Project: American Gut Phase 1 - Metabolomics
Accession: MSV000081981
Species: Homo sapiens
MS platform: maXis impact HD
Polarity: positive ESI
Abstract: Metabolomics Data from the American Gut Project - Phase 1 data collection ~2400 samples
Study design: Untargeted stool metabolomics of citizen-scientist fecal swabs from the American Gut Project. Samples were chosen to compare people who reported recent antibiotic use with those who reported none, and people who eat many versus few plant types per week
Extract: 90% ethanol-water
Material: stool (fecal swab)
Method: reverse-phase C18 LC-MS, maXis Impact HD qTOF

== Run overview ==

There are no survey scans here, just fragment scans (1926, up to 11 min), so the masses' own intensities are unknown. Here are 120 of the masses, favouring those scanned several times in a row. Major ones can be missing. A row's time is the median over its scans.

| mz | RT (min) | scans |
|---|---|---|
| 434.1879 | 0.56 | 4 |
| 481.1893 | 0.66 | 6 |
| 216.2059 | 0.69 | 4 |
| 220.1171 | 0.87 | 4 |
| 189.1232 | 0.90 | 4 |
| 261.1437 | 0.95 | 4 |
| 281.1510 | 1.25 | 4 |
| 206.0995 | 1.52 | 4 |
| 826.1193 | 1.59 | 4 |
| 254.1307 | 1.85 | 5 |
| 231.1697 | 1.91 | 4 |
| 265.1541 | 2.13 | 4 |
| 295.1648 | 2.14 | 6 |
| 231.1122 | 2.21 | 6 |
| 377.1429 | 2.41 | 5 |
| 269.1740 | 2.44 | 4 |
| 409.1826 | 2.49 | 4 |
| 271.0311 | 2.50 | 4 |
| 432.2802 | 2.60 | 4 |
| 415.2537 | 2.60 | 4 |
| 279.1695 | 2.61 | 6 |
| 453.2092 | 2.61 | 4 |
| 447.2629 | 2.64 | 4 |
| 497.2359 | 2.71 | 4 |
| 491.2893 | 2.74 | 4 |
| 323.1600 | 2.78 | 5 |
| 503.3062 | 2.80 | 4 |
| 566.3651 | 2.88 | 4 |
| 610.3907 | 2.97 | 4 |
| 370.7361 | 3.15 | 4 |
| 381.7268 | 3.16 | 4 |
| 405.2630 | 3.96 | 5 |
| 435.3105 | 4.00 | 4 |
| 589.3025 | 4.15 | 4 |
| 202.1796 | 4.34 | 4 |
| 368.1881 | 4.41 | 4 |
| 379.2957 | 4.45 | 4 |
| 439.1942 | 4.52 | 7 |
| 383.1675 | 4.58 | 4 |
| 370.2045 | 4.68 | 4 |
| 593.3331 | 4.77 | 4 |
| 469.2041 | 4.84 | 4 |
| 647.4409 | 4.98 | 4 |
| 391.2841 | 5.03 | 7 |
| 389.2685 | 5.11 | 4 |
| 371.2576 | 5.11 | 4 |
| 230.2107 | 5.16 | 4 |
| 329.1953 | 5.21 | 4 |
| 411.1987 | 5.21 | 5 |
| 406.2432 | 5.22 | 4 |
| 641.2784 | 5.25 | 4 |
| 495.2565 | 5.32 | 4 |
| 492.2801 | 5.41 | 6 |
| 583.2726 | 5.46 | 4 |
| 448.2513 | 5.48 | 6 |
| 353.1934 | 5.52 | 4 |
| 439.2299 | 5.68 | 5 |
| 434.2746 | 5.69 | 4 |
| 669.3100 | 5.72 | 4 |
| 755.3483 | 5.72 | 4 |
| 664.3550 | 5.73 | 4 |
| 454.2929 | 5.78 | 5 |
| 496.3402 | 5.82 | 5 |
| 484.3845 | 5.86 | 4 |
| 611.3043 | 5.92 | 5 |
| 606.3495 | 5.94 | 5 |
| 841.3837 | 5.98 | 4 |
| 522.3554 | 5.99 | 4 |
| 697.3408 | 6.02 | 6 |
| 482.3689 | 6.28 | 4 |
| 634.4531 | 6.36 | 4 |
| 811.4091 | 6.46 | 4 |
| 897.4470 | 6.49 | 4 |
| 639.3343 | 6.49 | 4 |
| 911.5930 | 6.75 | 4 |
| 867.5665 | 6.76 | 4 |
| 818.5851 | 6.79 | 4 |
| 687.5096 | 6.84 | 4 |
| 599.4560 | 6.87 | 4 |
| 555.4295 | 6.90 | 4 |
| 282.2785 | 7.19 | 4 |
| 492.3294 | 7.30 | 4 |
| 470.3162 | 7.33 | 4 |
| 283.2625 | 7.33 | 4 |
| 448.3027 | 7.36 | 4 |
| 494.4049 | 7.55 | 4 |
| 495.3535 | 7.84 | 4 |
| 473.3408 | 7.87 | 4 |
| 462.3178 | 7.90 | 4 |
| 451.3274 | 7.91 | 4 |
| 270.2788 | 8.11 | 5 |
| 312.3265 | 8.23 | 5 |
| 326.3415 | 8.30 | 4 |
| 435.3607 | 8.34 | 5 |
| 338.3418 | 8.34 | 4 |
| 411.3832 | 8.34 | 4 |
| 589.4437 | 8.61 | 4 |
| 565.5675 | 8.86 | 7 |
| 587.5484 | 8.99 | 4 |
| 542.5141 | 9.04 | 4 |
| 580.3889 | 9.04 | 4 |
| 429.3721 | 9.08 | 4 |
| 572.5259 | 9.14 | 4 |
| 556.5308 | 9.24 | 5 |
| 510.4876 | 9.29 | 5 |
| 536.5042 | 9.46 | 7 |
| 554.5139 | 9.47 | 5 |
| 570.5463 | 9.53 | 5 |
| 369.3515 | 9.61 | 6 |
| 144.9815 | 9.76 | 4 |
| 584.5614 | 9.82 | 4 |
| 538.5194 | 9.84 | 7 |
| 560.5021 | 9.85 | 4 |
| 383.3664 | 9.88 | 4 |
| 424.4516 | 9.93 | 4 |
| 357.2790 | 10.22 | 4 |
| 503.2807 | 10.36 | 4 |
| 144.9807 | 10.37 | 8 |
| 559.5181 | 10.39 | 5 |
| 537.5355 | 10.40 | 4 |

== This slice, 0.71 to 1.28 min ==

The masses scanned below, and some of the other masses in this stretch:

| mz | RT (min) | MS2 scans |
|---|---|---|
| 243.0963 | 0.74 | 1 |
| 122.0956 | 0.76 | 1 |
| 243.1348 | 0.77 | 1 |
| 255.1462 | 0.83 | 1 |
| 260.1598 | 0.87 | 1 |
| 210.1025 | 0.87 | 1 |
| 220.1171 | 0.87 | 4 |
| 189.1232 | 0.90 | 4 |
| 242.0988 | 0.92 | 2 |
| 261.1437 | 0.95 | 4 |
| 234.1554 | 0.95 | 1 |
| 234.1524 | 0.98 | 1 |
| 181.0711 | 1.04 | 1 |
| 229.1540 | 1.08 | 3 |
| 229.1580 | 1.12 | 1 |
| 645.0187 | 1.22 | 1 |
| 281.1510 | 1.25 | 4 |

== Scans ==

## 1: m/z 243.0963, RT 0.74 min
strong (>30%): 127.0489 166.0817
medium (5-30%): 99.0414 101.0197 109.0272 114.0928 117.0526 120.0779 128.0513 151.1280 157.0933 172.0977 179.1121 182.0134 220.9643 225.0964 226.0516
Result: C10H15N2O5+; most likely C10H14N2O5 as [M+H]+. No structure assigned. A better scan would help confirm this.
Structure candidates for C10H14N2O5 [M+H]+, most likely first: Thymidine, Cc1cn(C2CC(O)C(CO)O2)c(=O)[nH]c1=O 35%; none of these 65%
Assigned peaks: 127.0489: C5H7N2O2+; 109.0272: C6H5O2+

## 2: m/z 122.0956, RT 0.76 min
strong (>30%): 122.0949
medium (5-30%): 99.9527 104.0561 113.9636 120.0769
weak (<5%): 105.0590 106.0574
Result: Ion formula C8H12N+; adduct and structure open. A better scan would help confirm this.

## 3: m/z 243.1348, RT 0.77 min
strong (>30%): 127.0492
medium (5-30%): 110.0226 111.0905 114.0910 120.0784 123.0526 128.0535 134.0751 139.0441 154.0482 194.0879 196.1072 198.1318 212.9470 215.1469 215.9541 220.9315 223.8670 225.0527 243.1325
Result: Best ion formula, uncertain: C11H19N2O4+. A better scan would help confirm this.
Assigned peaks: 243.1325: C11H19N2O4+ precursor; 127.0492: C5H7N2O2+; 114.0910: C6H12NO+; 111.0905: C6H11N2+; 110.0226: C5H4NO2+

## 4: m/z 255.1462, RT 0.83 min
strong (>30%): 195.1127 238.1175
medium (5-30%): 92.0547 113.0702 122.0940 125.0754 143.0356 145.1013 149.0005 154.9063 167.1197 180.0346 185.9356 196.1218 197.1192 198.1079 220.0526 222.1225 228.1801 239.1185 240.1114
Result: Best ion formula, uncertain: C11H19N4O3+. A better scan would help confirm this.
Structure candidates for C11H18N4O3 [M+H]+, most likely first: NC(=O)NCCCC1NC(=O)C2CCCN2C1=O (in silico) 10%; none of these 90%
Assigned peaks: 238.1175: C11H16N3O3+; 195.1127: C10H15N2O2+; 143.0356: C9H5NO+•; 113.0702: C5H9N2O+

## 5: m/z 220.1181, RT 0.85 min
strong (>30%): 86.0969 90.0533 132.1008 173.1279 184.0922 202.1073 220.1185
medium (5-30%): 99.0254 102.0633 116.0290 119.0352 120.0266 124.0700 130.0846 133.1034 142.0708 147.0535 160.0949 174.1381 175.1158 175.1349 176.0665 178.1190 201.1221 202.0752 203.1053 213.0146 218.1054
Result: C9H18NO5+; most likely C9H17NO5 as [M+H]+. No structure assigned.

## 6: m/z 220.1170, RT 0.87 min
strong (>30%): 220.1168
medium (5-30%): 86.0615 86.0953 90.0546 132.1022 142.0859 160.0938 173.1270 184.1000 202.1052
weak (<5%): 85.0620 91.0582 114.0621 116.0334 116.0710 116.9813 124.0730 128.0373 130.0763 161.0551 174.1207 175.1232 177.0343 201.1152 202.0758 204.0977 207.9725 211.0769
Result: Tentatively pantothenic acid, CC(C)(CO)C(O)C(=O)NCCC(=O)O (C9H17NO5, [M+H]+).
Structure candidates for C9H17NO5 [M+H]+, most likely first: pantothenic acid, CC(C)(CO)C(O)C(=O)NCCC(=O)O 58%; none of these 42%
Assigned peaks: 220.1168: C9H18NO5+ precursor; 142.0859: C7H12NO2+; 132.1022: C6H14NO2+; 116.9813: C3HO5+; 116.0710: C5H10NO2+; 116.0334: C4H6NO3+; 90.0546: C3H8NO2+; 86.0953: C5H12N+

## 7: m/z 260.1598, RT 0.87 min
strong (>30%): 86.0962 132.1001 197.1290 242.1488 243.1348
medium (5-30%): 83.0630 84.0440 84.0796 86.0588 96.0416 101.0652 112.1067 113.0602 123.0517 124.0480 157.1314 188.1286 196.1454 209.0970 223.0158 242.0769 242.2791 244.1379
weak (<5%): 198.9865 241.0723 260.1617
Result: Best ion formula, uncertain: C11H22N3O4+. A better scan would help confirm this.

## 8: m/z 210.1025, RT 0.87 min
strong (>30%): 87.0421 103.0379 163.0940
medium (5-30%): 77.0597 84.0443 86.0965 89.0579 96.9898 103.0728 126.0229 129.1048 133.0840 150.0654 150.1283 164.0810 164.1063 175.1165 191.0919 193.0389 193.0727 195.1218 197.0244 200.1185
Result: No annotation.

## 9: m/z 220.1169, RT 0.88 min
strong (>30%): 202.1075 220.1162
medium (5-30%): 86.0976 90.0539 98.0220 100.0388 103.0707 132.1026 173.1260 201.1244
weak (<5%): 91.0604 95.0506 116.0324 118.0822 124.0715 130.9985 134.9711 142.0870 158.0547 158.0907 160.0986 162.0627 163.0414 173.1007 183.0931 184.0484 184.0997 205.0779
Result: Tentatively pantothenic acid, CC(C)(CO)C(O)C(=O)NCCC(=O)O (C9H17NO5, [M+H]+).

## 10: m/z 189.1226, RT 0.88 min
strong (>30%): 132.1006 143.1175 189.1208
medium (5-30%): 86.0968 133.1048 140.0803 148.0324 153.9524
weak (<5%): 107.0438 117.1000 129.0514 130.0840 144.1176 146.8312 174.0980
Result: Mass differences fit CH2O2 to 143.1175. Formula candidates: C8H17N2O3+, score 0.87. Top candidate: [M+H]+ of C8H16N2O3. Assuming C8H17N2O3+: fragment formulas: 143.1175 C7H15N2O+, 132.1006 C6H14NO2+, 86.0968 C5H12N+. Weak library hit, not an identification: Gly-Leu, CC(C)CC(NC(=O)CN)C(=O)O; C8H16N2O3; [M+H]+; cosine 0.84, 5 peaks.

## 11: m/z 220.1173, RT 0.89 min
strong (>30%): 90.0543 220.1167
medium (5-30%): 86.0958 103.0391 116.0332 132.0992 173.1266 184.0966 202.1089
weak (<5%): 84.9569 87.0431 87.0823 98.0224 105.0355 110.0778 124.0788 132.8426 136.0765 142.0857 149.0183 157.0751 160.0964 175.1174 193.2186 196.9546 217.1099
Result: Tentatively pantothenic acid, CC(C)(CO)C(O)C(=O)NCCC(=O)O (C9H17NO5, [M+H]+). A better scan would help confirm this.
Structure candidates for C9H17NO5 [M+H]+, most likely first: pantothenic acid, CC(C)(CO)C(O)C(=O)NCCC(=O)O 54%; none of these 46%
Assigned peaks: 220.1167: C9H18NO5+ precursor; 184.0966: C9H14NO3+; 160.0964: C7H14NO3+; 116.0332: C4H6NO3+; 103.0391: C4H7O3+; 98.0224: C4H4NO2+; 90.0543: C3H8NO2+; 87.0431: C4H7O2+; 86.0958: C5H12N+

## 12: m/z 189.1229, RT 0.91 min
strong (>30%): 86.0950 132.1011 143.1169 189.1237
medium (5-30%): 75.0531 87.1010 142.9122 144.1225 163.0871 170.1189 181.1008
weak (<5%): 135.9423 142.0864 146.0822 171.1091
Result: C8H17N2O3+; most likely C8H16N2O3 as [M+H]+. No structure assigned. Likely class: Carboxylic acids and derivatives. A better scan would help confirm this.
Structure candidates for C8H16N2O3 [M+H]+, most likely first: Gly-Ile, CCC(C)C(NC(=O)CN)C(=O)O 14%; Gly-Leu, CC(C)CC(NC(=O)CN)C(=O)O 11%; none of these 75%
Assigned peaks: 189.1237: C8H17N2O3+ precursor; 143.1169: C7H15N2O+; 142.0864: C7H12NO2+; 132.1011: C6H14NO2+

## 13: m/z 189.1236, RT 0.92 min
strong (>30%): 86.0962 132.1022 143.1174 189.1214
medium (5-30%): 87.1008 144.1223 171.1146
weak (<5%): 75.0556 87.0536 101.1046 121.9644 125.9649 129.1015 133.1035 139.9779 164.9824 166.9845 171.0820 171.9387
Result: C8H17N2O3+; most likely C8H16N2O3 as [M+H]+. No structure assigned.
Structure candidates for C8H16N2O3 [M+H]+, most likely first: Gly-Ile, CCC(C)C(NC(=O)CN)C(=O)O 17%; none of these 83%
Assigned peaks: 189.1214: C8H17N2O3+ precursor; 143.1174: C7H15N2O+; 132.1022: C6H14NO2+; 86.0962: C5H12N+

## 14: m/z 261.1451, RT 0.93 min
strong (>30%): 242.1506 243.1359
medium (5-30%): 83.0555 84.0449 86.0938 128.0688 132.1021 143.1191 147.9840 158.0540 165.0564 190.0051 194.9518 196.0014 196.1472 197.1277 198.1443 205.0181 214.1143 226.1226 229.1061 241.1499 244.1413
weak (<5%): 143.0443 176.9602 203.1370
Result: Ion formula C11H21N2O5+; adduct and structure open. A better scan would help confirm this.

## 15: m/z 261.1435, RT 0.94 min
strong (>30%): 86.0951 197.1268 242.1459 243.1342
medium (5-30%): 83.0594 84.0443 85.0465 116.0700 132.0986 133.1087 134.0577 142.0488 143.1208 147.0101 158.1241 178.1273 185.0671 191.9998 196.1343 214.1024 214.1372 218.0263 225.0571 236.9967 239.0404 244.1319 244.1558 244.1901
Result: C11H21N2O5+; most likely C11H20N2O5 as [M+H]+. No structure assigned. A better scan would help confirm this.
Structure candidates for C11H20N2O5 [M+H]+, most likely first: gamma-Glutamylleucine, CC(C)CC(NC(=O)CCC(N)C(=O)O)C(=O)O 20%; none of these 80%
Assigned peaks: 243.1342: C11H19N2O4+; 197.1268: C10H17N2O2+; 142.0488: C6H8NO3+; 116.0700: C5H10NO2+; 84.0443: C4H6NO+; 83.0594: C4H7N2+

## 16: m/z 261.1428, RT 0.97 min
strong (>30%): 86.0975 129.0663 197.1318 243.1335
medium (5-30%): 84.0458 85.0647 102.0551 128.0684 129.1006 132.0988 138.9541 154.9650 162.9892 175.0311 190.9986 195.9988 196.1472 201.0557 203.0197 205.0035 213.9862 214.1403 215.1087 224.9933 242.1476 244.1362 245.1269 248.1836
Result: Ion formula C11H21N2O5+; adduct and structure open. A better scan would help confirm this.

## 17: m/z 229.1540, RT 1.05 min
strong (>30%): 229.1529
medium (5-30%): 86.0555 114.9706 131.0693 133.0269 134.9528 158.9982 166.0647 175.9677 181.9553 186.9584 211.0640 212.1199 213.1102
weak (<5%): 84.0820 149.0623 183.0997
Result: Best ion formula, uncertain: C11H21N2O3+. A better scan would help confirm this.

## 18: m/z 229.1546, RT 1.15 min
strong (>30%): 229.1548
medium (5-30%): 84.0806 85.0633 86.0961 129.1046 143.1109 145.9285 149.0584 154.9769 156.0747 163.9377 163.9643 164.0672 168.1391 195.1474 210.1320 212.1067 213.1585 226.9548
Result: Best ion formula, uncertain: C11H21N2O3+. A better scan would help confirm this.

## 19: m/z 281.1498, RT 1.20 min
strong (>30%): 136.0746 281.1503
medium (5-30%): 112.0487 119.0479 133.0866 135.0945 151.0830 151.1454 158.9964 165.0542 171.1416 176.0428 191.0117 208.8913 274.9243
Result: Tentatively Tyrosyl-Valine, CC(C)C(NC(=O)C(N)Cc1ccc(O)cc1)C(=O)O or a related isomer (C14H20N2O4, [M+H]+). A better scan would help confirm this.
Structure candidates for C14H20N2O4 [M+H]+, most likely first: Tyrosyl-Valine, CC(C)C(NC(=O)C(N)Cc1ccc(O)cc1)C(=O)O 19%; none of these 81%
Assigned peaks: 281.1503: C14H21N2O4+ precursor; 165.0542: C9H9O3+; 136.0746: C8H10NO+; 119.0479: C8H7O+

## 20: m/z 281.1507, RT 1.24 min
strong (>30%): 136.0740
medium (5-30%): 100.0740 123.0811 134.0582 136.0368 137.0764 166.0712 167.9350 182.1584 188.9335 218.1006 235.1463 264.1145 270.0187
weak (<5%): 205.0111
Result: Ion formula C14H21N2O4+; adduct and structure open. A better scan would help confirm this.

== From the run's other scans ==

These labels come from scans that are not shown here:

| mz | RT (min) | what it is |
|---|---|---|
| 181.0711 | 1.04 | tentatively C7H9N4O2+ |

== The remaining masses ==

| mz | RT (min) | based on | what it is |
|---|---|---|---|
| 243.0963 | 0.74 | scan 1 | probably C10H14N2O5 [M+H]+ |
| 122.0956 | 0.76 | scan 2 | probably C8H12N+ |
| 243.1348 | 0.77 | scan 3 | tentatively C11H19N2O4+ |
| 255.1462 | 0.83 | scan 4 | tentatively C11H19N4O3+ |
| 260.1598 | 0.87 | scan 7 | tentatively C11H22N3O4+ |
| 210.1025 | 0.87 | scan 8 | no label |
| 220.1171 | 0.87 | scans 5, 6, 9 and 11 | tentatively pantothenic acid, C9H17NO5 [M+H]+ |
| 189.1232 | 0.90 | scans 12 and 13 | probably C8H16N2O3 [M+H]+ |
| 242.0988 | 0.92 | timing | probably [M+Na]+ of the molecule that gives 220.1171 (tentatively pantothenic acid) |
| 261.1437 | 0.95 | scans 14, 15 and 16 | probably C11H20N2O5 [M+H]+ |
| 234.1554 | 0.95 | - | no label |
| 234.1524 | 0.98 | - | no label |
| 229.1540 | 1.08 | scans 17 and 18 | tentatively C11H21N2O3+ |
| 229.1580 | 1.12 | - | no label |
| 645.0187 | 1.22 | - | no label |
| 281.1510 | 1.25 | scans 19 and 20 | tentatively Tyrosyl-Valine or an isomer, C14H20N2O4 [M+H]+ |

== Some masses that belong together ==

- At 0.87 min, 2 masses probably come from one molecule, tentatively pantothenic acid (C9H17NO5): 220.1171 [M+H]+ and 242.0988 [M+Na]+.